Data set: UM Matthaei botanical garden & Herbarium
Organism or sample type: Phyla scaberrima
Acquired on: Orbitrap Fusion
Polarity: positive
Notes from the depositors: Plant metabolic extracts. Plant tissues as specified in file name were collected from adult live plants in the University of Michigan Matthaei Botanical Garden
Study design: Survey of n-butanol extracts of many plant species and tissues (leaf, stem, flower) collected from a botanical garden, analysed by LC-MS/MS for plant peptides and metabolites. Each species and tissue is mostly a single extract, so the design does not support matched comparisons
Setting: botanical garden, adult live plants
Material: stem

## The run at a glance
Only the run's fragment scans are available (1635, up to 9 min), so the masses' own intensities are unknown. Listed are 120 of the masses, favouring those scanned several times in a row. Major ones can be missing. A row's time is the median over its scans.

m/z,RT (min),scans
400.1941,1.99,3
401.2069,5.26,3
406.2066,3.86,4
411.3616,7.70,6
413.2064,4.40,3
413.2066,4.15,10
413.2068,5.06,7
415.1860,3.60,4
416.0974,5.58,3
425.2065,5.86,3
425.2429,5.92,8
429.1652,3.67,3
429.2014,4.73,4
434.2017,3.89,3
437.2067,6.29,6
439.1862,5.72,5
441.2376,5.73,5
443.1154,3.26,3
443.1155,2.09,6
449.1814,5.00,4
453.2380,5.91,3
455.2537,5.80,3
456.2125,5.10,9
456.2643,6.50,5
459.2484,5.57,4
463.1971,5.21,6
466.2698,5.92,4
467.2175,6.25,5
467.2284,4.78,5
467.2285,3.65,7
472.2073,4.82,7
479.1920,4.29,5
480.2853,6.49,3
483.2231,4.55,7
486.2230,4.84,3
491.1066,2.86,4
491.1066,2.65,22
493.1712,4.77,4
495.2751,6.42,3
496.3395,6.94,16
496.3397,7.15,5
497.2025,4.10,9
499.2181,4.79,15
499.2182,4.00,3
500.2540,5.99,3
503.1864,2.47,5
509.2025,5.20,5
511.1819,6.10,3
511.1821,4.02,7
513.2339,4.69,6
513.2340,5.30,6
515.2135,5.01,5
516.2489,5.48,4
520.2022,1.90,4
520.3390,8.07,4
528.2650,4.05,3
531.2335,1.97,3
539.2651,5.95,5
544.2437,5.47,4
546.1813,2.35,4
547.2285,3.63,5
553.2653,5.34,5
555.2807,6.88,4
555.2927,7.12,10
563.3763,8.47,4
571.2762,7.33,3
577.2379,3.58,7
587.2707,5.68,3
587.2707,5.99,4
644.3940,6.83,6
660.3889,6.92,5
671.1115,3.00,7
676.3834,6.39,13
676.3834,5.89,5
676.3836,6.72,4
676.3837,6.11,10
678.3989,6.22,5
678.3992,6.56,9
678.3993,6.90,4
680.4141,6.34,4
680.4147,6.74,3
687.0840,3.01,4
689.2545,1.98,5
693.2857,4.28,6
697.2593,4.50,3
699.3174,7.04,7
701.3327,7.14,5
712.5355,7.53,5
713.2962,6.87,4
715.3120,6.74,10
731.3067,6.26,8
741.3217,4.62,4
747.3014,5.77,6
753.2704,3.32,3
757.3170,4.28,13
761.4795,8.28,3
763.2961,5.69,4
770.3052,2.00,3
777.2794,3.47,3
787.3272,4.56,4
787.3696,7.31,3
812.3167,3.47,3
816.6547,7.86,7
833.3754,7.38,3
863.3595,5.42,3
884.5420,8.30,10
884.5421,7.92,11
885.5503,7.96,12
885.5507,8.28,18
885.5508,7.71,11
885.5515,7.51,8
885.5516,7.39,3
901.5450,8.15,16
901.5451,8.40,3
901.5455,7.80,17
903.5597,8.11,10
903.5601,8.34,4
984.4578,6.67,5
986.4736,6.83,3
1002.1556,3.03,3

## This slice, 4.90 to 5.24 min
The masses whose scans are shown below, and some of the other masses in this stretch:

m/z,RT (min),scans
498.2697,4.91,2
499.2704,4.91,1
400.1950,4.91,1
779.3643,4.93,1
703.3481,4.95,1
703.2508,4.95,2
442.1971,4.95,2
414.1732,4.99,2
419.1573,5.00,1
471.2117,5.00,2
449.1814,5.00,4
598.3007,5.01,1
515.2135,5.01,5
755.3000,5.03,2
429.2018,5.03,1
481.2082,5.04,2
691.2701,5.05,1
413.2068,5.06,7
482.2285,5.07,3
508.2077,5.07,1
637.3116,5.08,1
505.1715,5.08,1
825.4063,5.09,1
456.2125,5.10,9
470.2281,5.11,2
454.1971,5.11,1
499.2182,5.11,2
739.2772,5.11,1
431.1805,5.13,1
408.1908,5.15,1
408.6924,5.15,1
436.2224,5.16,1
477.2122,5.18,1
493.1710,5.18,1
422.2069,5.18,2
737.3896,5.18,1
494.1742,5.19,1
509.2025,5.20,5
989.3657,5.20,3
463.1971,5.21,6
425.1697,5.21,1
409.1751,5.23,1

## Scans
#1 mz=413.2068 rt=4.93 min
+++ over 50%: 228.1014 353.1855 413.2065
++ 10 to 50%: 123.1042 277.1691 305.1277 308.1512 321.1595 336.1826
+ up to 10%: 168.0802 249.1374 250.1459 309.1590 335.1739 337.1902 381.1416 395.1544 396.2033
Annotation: C23H29N2O5+; most likely C23H28N2O5 as [M+H]+. No structure assigned. Confidence 0.99.
Peak assignments:
- 168.0802 C12H10N+
- 228.1014 C14H14NO2+
- 249.1374 C17H17N2+
- 277.1691 C19H21N2+
- 308.1512 C19H20N2O2+•
- 309.1590 C19H21N2O2+
- 321.1595 C20H21N2O2+
- 336.1826 C21H24N2O2+•
- 337.1902 C21H25N2O2+
- 353.1855 C21H25N2O3+
- 396.2033 C23H28N2O4+•
- 413.2065 C23H29N2O5+ (precursor)
Possible structures for C23H28N2O5 [M+H]+ (probability):
- CC=C1C[N+]2([O-])CCc3c([nH]c4ccccc34)C(COC(C)=O)(C(=O)OC)C1CC2 (in silico): 12%
- other: 88%

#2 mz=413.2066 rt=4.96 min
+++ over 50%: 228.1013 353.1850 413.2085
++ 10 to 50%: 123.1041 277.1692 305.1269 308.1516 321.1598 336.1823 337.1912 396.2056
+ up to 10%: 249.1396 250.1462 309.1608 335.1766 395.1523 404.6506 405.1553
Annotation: C23H29N2O5+; most likely C23H28N2O5 as [M+H]+. No structure assigned. Confidence 0.99.
Peak assignments:
- 228.1013 C14H14NO2+
- 250.1462 C17H18N2+•
- 277.1692 C19H21N2+
- 308.1516 C19H20N2O2+•
- 321.1598 C20H21N2O2+
- 336.1823 C21H24N2O2+•
- 337.1912 C21H25N2O2+
- 353.1850 C21H25N2O3+
- 413.2085 C23H29N2O5+ (precursor)
Possible structures for C23H28N2O5 [M+H]+ (probability):
- CC=C1C[N+]2([O-])CCc3c([nH]c4ccccc34)C(COC(C)=O)(C(=O)OC)C1CC2 (in silico): 12%
- other: 88%

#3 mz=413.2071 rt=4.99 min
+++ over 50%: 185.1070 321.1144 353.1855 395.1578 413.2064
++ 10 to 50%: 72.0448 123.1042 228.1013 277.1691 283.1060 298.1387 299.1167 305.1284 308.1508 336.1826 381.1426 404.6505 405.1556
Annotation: C23H29N2O5+; most likely C23H28N2O5 as [M+H]+. No structure assigned. A better scan would help confirm this. Confidence 0.91.
Peak assignments:
- 72.0448 C3H6NO+
- 185.1070 C12H13N2+
- 228.1013 C14H14NO2+
- 277.1691 C19H21N2+
- 299.1167 C20H15N2O+
- 308.1508 C19H20N2O2+•
- 336.1826 C21H24N2O2+•
- 353.1855 C21H25N2O3+
- 413.2064 C23H29N2O5+ (precursor)
Possible structures for C23H28N2O5 [M+H]+ (probability):
- CC=C1C[N+]2([O-])CCc3c([nH]c4ccccc34)C(COC(C)=O)(C(=O)OC)C1CC2 (in silico): 11%
- other: 89%

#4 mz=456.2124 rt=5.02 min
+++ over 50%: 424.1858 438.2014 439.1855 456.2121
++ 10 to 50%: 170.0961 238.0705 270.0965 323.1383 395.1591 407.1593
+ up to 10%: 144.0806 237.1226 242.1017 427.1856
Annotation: C24H30N3O6+; most likely C24H29N3O6 as [M+H]+. No structure assigned. Confidence 0.86.
Peak assignments:
- 144.0806 C10H10N+
- 170.0961 C12H12N+
- 237.1226 C12H17N2O3+
- 238.0705 C11H12NO5+
- 242.1017 C11H16NO5+
- 270.0965 C12H16NO6+
- 323.1383 C19H19N2O3+
- 395.1591 C22H23N2O5+
- 407.1593 C23H23N2O5+
- 424.1858 C23H26N3O5+
- 427.1856 C23H27N2O6+
- 438.2014 C24H28N3O5+
- 439.1855 C24H27N2O6+
- 456.2121 C24H30N3O6+ (precursor)

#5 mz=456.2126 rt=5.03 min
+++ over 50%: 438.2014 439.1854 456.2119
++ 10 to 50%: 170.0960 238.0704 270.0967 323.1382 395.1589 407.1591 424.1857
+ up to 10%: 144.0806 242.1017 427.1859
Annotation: C24H30N3O6+; most likely C24H29N3O6 as [M+H]+. No structure assigned. Confidence 0.86.
Peak assignments:
- 144.0806 C10H10N+
- 170.0960 C12H12N+
- 238.0704 C11H12NO5+
- 242.1017 C11H16NO5+
- 270.0967 C12H16NO6+
- 323.1382 C19H19N2O3+
- 395.1589 C22H23N2O5+
- 407.1591 C23H23N2O5+
- 424.1857 C23H26N3O5+
- 427.1859 C23H27N2O6+
- 438.2014 C24H28N3O5+
- 439.1854 C24H27N2O6+
- 456.2119 C24H30N3O6+ (precursor)

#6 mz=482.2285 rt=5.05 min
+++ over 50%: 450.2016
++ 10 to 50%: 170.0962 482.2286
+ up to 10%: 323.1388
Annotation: C26H32N3O6+; most likely C26H31N3O6 as [M+H]+. No structure assigned. Confidence 0.89. Likely class: Indoles and derivatives.
Peak assignments:
- 170.0962 C12H12N+
- 323.1388 C19H19N2O3+
- 450.2016 C25H28N3O5+
- 482.2286 C26H32N3O6+ (precursor)

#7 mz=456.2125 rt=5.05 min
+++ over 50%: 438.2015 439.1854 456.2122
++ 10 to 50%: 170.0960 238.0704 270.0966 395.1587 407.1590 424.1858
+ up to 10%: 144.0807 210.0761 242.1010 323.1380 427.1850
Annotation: C24H30N3O6+; most likely C24H29N3O6 as [M+H]+. No structure assigned. Confidence 0.86.
Peak assignments:
- 144.0807 C10H10N+
- 170.0960 C12H12N+
- 210.0761 C10H12NO4+
- 238.0704 C11H12NO5+
- 242.1010 C11H16NO5+
- 270.0966 C12H16NO6+
- 323.1380 C19H19N2O3+
- 395.1587 C22H23N2O5+
- 407.1590 C23H23N2O5+
- 424.1858 C23H26N3O5+
- 427.1850 C23H27N2O6+
- 438.2015 C24H28N3O5+
- 439.1854 C24H27N2O6+
- 456.2122 C24H30N3O6+ (precursor)

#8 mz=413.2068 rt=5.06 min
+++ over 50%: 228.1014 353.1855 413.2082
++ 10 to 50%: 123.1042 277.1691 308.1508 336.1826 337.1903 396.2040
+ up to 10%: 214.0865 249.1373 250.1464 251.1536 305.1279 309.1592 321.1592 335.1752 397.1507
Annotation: Composition C23H29N2O5+; not identified further. Confidence 1.00.
Peak assignments:
- 214.0865 C13H12NO2+
- 228.1014 C14H14NO2+
- 251.1536 C17H19N2+
- 277.1691 C19H21N2+
- 308.1508 C19H20N2O2+•
- 309.1592 C19H21N2O2+
- 321.1592 C20H21N2O2+
- 335.1752 C21H23N2O2+
- 336.1826 C21H24N2O2+•
- 337.1903 C21H25N2O2+
- 353.1855 C21H25N2O3+
- 396.2040 C23H28N2O4+•
- 413.2082 C23H29N2O5+ (precursor)

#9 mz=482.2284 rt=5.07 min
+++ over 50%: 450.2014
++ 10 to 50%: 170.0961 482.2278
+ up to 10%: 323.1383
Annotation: C26H32N3O6+; most likely C26H31N3O6 as [M+H]+. No structure assigned. Confidence 0.89. Likely class: Indoles and derivatives.
Peak assignments:
- 170.0961 C12H12N+
- 323.1383 C19H19N2O3+
- 450.2014 C25H28N3O5+
- 482.2278 C26H32N3O6+ (precursor)

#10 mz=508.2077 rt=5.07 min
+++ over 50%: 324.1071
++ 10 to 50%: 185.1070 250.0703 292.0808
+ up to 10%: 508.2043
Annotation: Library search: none. Ranked ion formulas (unconfirmed): C27H30N3O7+ 0.25.

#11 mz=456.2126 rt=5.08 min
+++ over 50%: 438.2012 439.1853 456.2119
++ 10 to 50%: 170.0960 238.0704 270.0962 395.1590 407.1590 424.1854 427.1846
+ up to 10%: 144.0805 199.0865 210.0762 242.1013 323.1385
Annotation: C24H30N3O6+; most likely C24H29N3O6 as [M+H]+. No structure assigned. Confidence 0.86.
Peak assignments:
- 144.0805 C10H10N+
- 170.0960 C12H12N+
- 199.0865 C12H11N2O+
- 210.0762 C10H12NO4+
- 238.0704 C11H12NO5+
- 242.1013 C11H16NO5+
- 270.0962 C12H16NO6+
- 323.1385 C19H19N2O3+
- 395.1590 C22H23N2O5+
- 407.1590 C23H23N2O5+
- 424.1854 C23H26N3O5+
- 427.1846 C23H27N2O6+
- 438.2012 C24H28N3O5+
- 439.1853 C24H27N2O6+
- 456.2119 C24H30N3O6+ (precursor)

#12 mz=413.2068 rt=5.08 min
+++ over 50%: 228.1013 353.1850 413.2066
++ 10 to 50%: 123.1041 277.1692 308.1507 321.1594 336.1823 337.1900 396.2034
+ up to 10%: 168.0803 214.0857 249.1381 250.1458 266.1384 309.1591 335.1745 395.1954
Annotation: Composition C23H29N2O5+; not identified further. Confidence 1.00.
Peak assignments:
- 168.0803 C12H10N+
- 214.0857 C13H12NO2+
- 228.1013 C14H14NO2+
- 249.1381 C17H17N2+
- 266.1384 C14H20NO4+
- 277.1692 C19H21N2+
- 308.1507 C19H20N2O2+•
- 309.1591 C19H21N2O2+
- 321.1594 C20H21N2O2+
- 335.1745 C21H23N2O2+
- 336.1823 C21H24N2O2+•
- 337.1900 C21H25N2O2+
- 353.1850 C21H25N2O3+
- 395.1954 C23H27N2O4+
- 396.2034 C23H28N2O4+•
- 413.2066 C23H29N2O5+ (precursor)

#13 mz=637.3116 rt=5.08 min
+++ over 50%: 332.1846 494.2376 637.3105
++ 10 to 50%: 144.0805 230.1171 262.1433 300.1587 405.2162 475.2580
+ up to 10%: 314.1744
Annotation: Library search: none. Ranked ion formulas (unconfirmed): C35H45N2O9+ 0.30. Mass differences fit C6H10O5 to 475.2580. By mass alone: 144.0805 C10H10N+.

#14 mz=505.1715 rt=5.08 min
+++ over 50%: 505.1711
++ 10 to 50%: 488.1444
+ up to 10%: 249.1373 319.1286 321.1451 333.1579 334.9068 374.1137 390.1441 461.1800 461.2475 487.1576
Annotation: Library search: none. Ranked ion formulas (unconfirmed): C24H27F2N4O4S+ 0.33; C22H29F3N2O6P+ 0.17. Mass differences fit NH3 to 488.1444.

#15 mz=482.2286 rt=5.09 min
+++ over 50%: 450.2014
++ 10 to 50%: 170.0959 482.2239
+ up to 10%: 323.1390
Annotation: C26H32N3O6+; most likely C26H31N3O6 as [M+H]+. No structure assigned. Confidence 0.89. Likely class: Indoles and derivatives.
Peak assignments:
- 170.0959 C12H12N+
- 323.1390 C19H19N2O3+
- 450.2014 C25H28N3O5+
- 482.2239 C26H32N3O6+ (precursor)

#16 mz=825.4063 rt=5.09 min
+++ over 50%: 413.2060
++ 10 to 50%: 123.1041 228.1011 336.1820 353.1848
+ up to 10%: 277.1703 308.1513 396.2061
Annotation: Appears at about the same time as scan 1, and together they fit one molecule, C23H28N2O5, as [M+H]+ there and [2M+H]+ here. That would make the ion C46H57N4O10+.
Peak assignments:
- 228.1011 C14H14NO2+
- 277.1703 C19H21N2+
- 336.1820 C21H24N2O2+•
- 353.1848 C21H25N2O3+
- 396.2061 C26H26N3O+
- 413.2060 C23H29N2O5+

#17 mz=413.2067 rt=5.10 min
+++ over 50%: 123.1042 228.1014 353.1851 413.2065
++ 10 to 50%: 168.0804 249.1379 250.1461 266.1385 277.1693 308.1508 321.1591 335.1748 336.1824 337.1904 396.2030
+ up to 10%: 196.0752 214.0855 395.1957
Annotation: Composition C23H29N2O5+; not identified further. Confidence 1.00.
Peak assignments:
- 168.0804 C12H10N+
- 196.0752 C13H10NO+
- 214.0855 C13H12NO2+
- 228.1014 C14H14NO2+
- 249.1379 C17H17N2+
- 250.1461 C17H18N2+•
- 266.1385 C14H20NO4+
- 277.1693 C19H21N2+
- 308.1508 C19H20N2O2+•
- 321.1591 C20H21N2O2+
- 335.1748 C21H23N2O2+
- 336.1824 C21H24N2O2+•
- 337.1904 C21H25N2O2+
- 353.1851 C21H25N2O3+
- 395.1957 C23H27N2O4+
- 396.2030 C23H28N2O4+•
- 413.2065 C23H29N2O5+ (precursor)

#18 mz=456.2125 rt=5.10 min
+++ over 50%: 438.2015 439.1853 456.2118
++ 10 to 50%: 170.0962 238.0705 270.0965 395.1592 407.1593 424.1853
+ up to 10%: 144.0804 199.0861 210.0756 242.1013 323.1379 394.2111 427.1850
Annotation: C24H30N3O6+; most likely C24H29N3O6 as [M+H]+. No structure assigned. Confidence 0.86.
Peak assignments:
- 144.0804 C10H10N+
- 170.0962 C12H12N+
- 199.0861 C12H11N2O+
- 210.0756 C10H12NO4+
- 238.0705 C11H12NO5+
- 242.1013 C11H16NO5+
- 270.0965 C12H16NO6+
- 323.1379 C19H19N2O3+
- 394.2111 C23H28N3O3+
- 395.1592 C22H23N2O5+
- 407.1593 C23H23N2O5+
- 424.1853 C23H26N3O5+
- 427.1850 C23H27N2O6+
- 438.2015 C24H28N3O5+
- 439.1853 C24H27N2O6+
- 456.2118 C24H30N3O6+ (precursor)

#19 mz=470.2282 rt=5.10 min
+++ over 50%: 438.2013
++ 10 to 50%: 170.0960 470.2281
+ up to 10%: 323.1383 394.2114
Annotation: Ion formula probably C25H32N3O6+. Another ion of the same compound would help confirm this. Confidence 0.70.
Peak assignments:
- 170.0960 C12H12N+
- 323.1383 C19H19N2O3+
- 394.2114 C23H28N3O3+
- 438.2013 C24H28N3O5+
- 470.2281 C25H32N3O6+ (precursor)

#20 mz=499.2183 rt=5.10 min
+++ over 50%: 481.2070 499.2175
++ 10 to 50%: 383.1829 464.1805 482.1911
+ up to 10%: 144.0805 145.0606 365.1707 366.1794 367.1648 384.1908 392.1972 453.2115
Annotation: C25H31N4O7+; most likely C25H30N4O7 as [M+H]+. No structure assigned. Confidence 0.98.
Peak assignments:
- 144.0805 C10H10N+
- 145.0606 C5H9N2O3+
- 365.1707 C18H25N2O6+
- 367.1648 C21H23N2O4+
- 383.1829 C21H25N3O4+•
- 384.1908 C21H26N3O4+
- 392.1972 C23H26N3O3+
- 453.2115 C24H29N4O5+
- 464.1805 C25H26N3O6+
- 481.2070 C25H29N4O6+
- 482.1911 C25H28N3O7+
- 499.2175 C25H31N4O7+ (precursor)

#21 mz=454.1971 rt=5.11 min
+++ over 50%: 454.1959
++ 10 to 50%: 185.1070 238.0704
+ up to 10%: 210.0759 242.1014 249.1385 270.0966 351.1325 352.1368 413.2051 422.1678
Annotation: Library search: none. Ranked ion formulas (unconfirmed): C24H28N3O6+ 0.80. If right, neutral C24H27N3O6, [M+H]+. Under C24H28N3O6+: peaks explained: 351.1325 C20H19N2O4+, 270.0966 C12H16NO6+, 249.1385 C17H17N2+, 242.1014 C11H16NO5+, 238.0704 C11H12NO5+, 210.0759 C10H12NO4+, 185.1070 C12H13N2+.

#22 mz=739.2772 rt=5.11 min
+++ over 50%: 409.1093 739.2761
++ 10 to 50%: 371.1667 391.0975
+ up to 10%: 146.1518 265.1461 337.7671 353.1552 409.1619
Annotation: Ion formula probably C33H48NaO17+. Confidence 0.68.
Peak assignments:
- 371.1667 C16H28NaO8+
- 409.1093 C17H22NaO10+
- 409.1619 C22H26NaO6+
- 739.2761 C33H48NaO17+ (precursor)

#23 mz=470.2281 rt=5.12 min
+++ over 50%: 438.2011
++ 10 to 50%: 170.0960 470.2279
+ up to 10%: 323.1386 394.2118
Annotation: Ion formula probably C25H32N3O6+. Another ion of the same compound would help confirm this. Confidence 0.68.
Peak assignments:
- 170.0960 C12H12N+
- 323.1386 C19H19N2O3+
- 394.2118 C23H28N3O3+
- 438.2011 C24H28N3O5+
- 470.2279 C25H32N3O6+ (precursor)

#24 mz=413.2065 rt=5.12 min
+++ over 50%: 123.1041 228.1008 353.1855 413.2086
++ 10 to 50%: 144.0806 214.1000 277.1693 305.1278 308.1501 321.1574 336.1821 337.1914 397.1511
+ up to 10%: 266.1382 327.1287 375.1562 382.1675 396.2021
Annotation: C23H29N2O5+; most likely C23H28N2O5 as [M+H]+. No structure assigned. Confidence 0.97.
Peak assignments:
- 144.0806 C10H10N+
- 228.1008 C14H14NO2+
- 266.1382 C14H20NO4+
- 277.1693 C19H21N2+
- 321.1574 C17H23NO5+•
- 336.1821 C21H24N2O2+•
- 337.1914 C21H25N2O2+
- 353.1855 C21H25N2O3+
- 413.2086 C23H29N2O5+ (precursor)
Possible structures for C23H28N2O5 [M+H]+ (probability):
- CC=C1C[N+]2([O-])CCc3c([nH]c4ccccc34)C(COC(C)=O)(C(=O)OC)C1CC2 (in silico): 12%
- other: 88%

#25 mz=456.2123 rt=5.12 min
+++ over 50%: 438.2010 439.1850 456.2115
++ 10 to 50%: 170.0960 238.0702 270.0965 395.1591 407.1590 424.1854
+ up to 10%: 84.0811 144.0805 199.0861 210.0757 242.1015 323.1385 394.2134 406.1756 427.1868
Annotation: C24H30N3O6+; most likely C24H29N3O6 as [M+H]+. No structure assigned. Confidence 0.86.
Peak assignments:
- 84.0811 C5H10N+
- 144.0805 C10H10N+
- 170.0960 C12H12N+
- 199.0861 C12H11N2O+
- 210.0757 C10H12NO4+
- 238.0702 C11H12NO5+
- 242.1015 C11H16NO5+
- 270.0965 C12H16NO6+
- 323.1385 C19H19N2O3+
- 395.1591 C22H23N2O5+
- 406.1756 C23H24N3O4+
- 407.1590 C23H23N2O5+
- 424.1854 C23H26N3O5+
- 427.1868 C23H27N2O6+
- 438.2010 C24H28N3O5+
- 439.1850 C24H27N2O6+
- 456.2115 C24H30N3O6+ (precursor)

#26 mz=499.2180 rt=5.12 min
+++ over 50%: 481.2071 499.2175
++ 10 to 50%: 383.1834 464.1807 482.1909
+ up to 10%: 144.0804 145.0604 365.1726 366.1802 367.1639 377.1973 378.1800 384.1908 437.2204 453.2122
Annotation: C25H31N4O7+; most likely C25H30N4O7 as [M+H]+. No structure assigned. Confidence 0.98.
Peak assignments:
- 144.0804 C10H10N+
- 145.0604 C5H9N2O3+
- 366.1802 C21H24N3O3+
- 367.1639 C21H23N2O4+
- 377.1973 C22H25N4O2+
- 378.1800 C22H24N3O3+
- 383.1834 C21H25N3O4+•
- 384.1908 C21H26N3O4+
- 453.2122 C24H29N4O5+
- 464.1807 C25H26N3O6+
- 481.2071 C25H29N4O6+
- 482.1909 C25H28N3O7+
- 499.2175 C25H31N4O7+ (precursor)

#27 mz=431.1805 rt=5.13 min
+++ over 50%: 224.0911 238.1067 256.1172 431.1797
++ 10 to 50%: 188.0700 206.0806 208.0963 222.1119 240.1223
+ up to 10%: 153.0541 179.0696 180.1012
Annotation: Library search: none. Ranked ion formulas (unconfirmed): C22H27N2O7+ 0.58. If right, neutral C22H26N2O7, [M+H]+. Under C22H27N2O7+: assigned product ions: 256.1172 C12H18NO5+, 240.1223 C12H18NO4+, 238.1067 C12H16NO4+, 224.0911 C11H14NO4+, 222.1119 C12H16NO3+, 208.0963 C11H14NO3+, 206.0806 C11H12NO3+, 188.0700 C11H10NO2+, 180.1012 C10H14NO2+, 179.0696 C10H11O3+, 153.0541 C8H9O3+.

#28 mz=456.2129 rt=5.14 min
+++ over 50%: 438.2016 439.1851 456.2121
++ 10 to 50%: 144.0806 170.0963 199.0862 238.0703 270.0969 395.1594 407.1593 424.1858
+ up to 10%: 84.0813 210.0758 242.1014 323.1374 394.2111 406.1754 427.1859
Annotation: C24H30N3O6+; most likely C24H29N3O6 as [M+H]+. No structure assigned. Confidence 0.86.
Peak assignments:
- 84.0813 C5H10N+
- 144.0806 C10H10N+
- 170.0963 C12H12N+
- 199.0862 C12H11N2O+
- 210.0758 C10H12NO4+
- 238.0703 C11H12NO5+
- 242.1014 C11H16NO5+
- 270.0969 C12H16NO6+
- 394.2111 C23H28N3O3+
- 395.1594 C22H23N2O5+
- 406.1754 C23H24N3O4+
- 407.1593 C23H23N2O5+
- 424.1858 C23H26N3O5+
- 427.1859 C23H27N2O6+
- 438.2016 C24H28N3O5+
- 439.1851 C24H27N2O6+
- 456.2121 C24H30N3O6+ (precursor)

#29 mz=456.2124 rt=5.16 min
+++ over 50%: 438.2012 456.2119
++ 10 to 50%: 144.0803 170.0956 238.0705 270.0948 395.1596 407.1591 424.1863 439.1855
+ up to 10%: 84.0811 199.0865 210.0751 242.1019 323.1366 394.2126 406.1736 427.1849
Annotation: C24H30N3O6+; most likely C24H29N3O6 as [M+H]+. No structure assigned. Confidence 0.86.
Peak assignments:
- 84.0811 C5H10N+
- 144.0803 C10H10N+
- 170.0956 C12H12N+
- 199.0865 C12H11N2O+
- 210.0751 C10H12NO4+
- 238.0705 C11H12NO5+
- 242.1019 C11H16NO5+
- 323.1366 C16H21NO6+•
- 394.2126 C23H28N3O3+
- 395.1596 C22H23N2O5+
- 407.1591 C23H23N2O5+
- 424.1863 C23H26N3O5+
- 427.1849 C23H27N2O6+
- 438.2012 C24H28N3O5+
- 439.1855 C24H27N2O6+
- 456.2119 C24H30N3O6+ (precursor)

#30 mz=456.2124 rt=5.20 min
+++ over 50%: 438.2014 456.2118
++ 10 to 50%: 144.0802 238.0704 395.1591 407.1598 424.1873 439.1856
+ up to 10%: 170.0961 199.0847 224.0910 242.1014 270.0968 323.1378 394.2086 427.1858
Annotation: C24H30N3O6+; most likely C24H29N3O6 as [M+H]+. No structure assigned. Confidence 0.86.
Peak assignments:
- 144.0802 C10H10N+
- 170.0961 C12H12N+
- 224.0910 C11H14NO4+
- 238.0704 C11H12NO5+
- 242.1014 C11H16NO5+
- 270.0968 C12H16NO6+
- 323.1378 C19H19N2O3+
- 395.1591 C22H23N2O5+
- 407.1598 C23H23N2O5+
- 424.1873 C23H26N3O5+
- 427.1858 C23H27N2O6+
- 438.2014 C24H28N3O5+
- 439.1856 C24H27N2O6+
- 456.2118 C24H30N3O6+ (precursor)

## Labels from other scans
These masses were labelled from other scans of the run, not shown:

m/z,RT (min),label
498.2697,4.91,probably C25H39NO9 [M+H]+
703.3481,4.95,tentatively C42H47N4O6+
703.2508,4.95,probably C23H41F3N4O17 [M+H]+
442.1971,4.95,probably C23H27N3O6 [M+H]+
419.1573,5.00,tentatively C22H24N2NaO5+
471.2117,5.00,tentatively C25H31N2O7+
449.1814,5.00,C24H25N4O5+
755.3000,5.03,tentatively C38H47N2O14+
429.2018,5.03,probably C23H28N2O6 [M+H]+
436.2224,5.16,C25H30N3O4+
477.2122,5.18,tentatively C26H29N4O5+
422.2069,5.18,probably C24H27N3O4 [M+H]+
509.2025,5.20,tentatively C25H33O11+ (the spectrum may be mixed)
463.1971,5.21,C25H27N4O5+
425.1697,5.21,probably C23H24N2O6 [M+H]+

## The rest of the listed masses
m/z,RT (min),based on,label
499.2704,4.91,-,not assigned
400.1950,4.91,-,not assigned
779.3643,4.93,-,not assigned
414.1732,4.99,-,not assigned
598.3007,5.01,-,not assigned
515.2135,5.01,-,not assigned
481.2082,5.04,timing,probably [M+H-H2O]+ of the molecule that gives 499.2182 (C25H30N4O7)
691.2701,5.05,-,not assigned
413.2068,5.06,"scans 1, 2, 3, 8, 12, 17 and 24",probably C23H28N2O5 [M+H]+
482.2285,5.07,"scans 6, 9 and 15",probably C26H31N3O6 [M+H]+
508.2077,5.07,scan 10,not assigned
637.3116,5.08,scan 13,not assigned
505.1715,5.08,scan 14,not assigned
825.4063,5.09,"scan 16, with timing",probably [2M+H]+ of the molecule that gives 413.2068 (C23H28N2O5)
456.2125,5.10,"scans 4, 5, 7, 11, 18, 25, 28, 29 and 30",probably C24H29N3O6 [M+H]+
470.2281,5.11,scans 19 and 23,tentatively C25H32N3O6+
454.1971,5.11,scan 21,not assigned
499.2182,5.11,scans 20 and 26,probably C25H30N4O7 [M+H]+
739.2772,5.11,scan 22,tentatively C33H48NaO17+
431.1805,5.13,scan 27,not assigned
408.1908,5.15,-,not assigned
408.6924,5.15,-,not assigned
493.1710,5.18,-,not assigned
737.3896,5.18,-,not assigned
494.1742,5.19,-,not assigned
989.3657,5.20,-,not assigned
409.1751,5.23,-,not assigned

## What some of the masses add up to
- At 5.06 min, 2 masses probably come from one molecule, C23H28N2O5: 413.2068 [M+H]+ and 825.4063 [2M+H]+.
- At 5.11 min, 2 masses probably come from one molecule, C25H30N4O7: 499.2182 [M+H]+ and 481.2082 [M+H-H2O]+.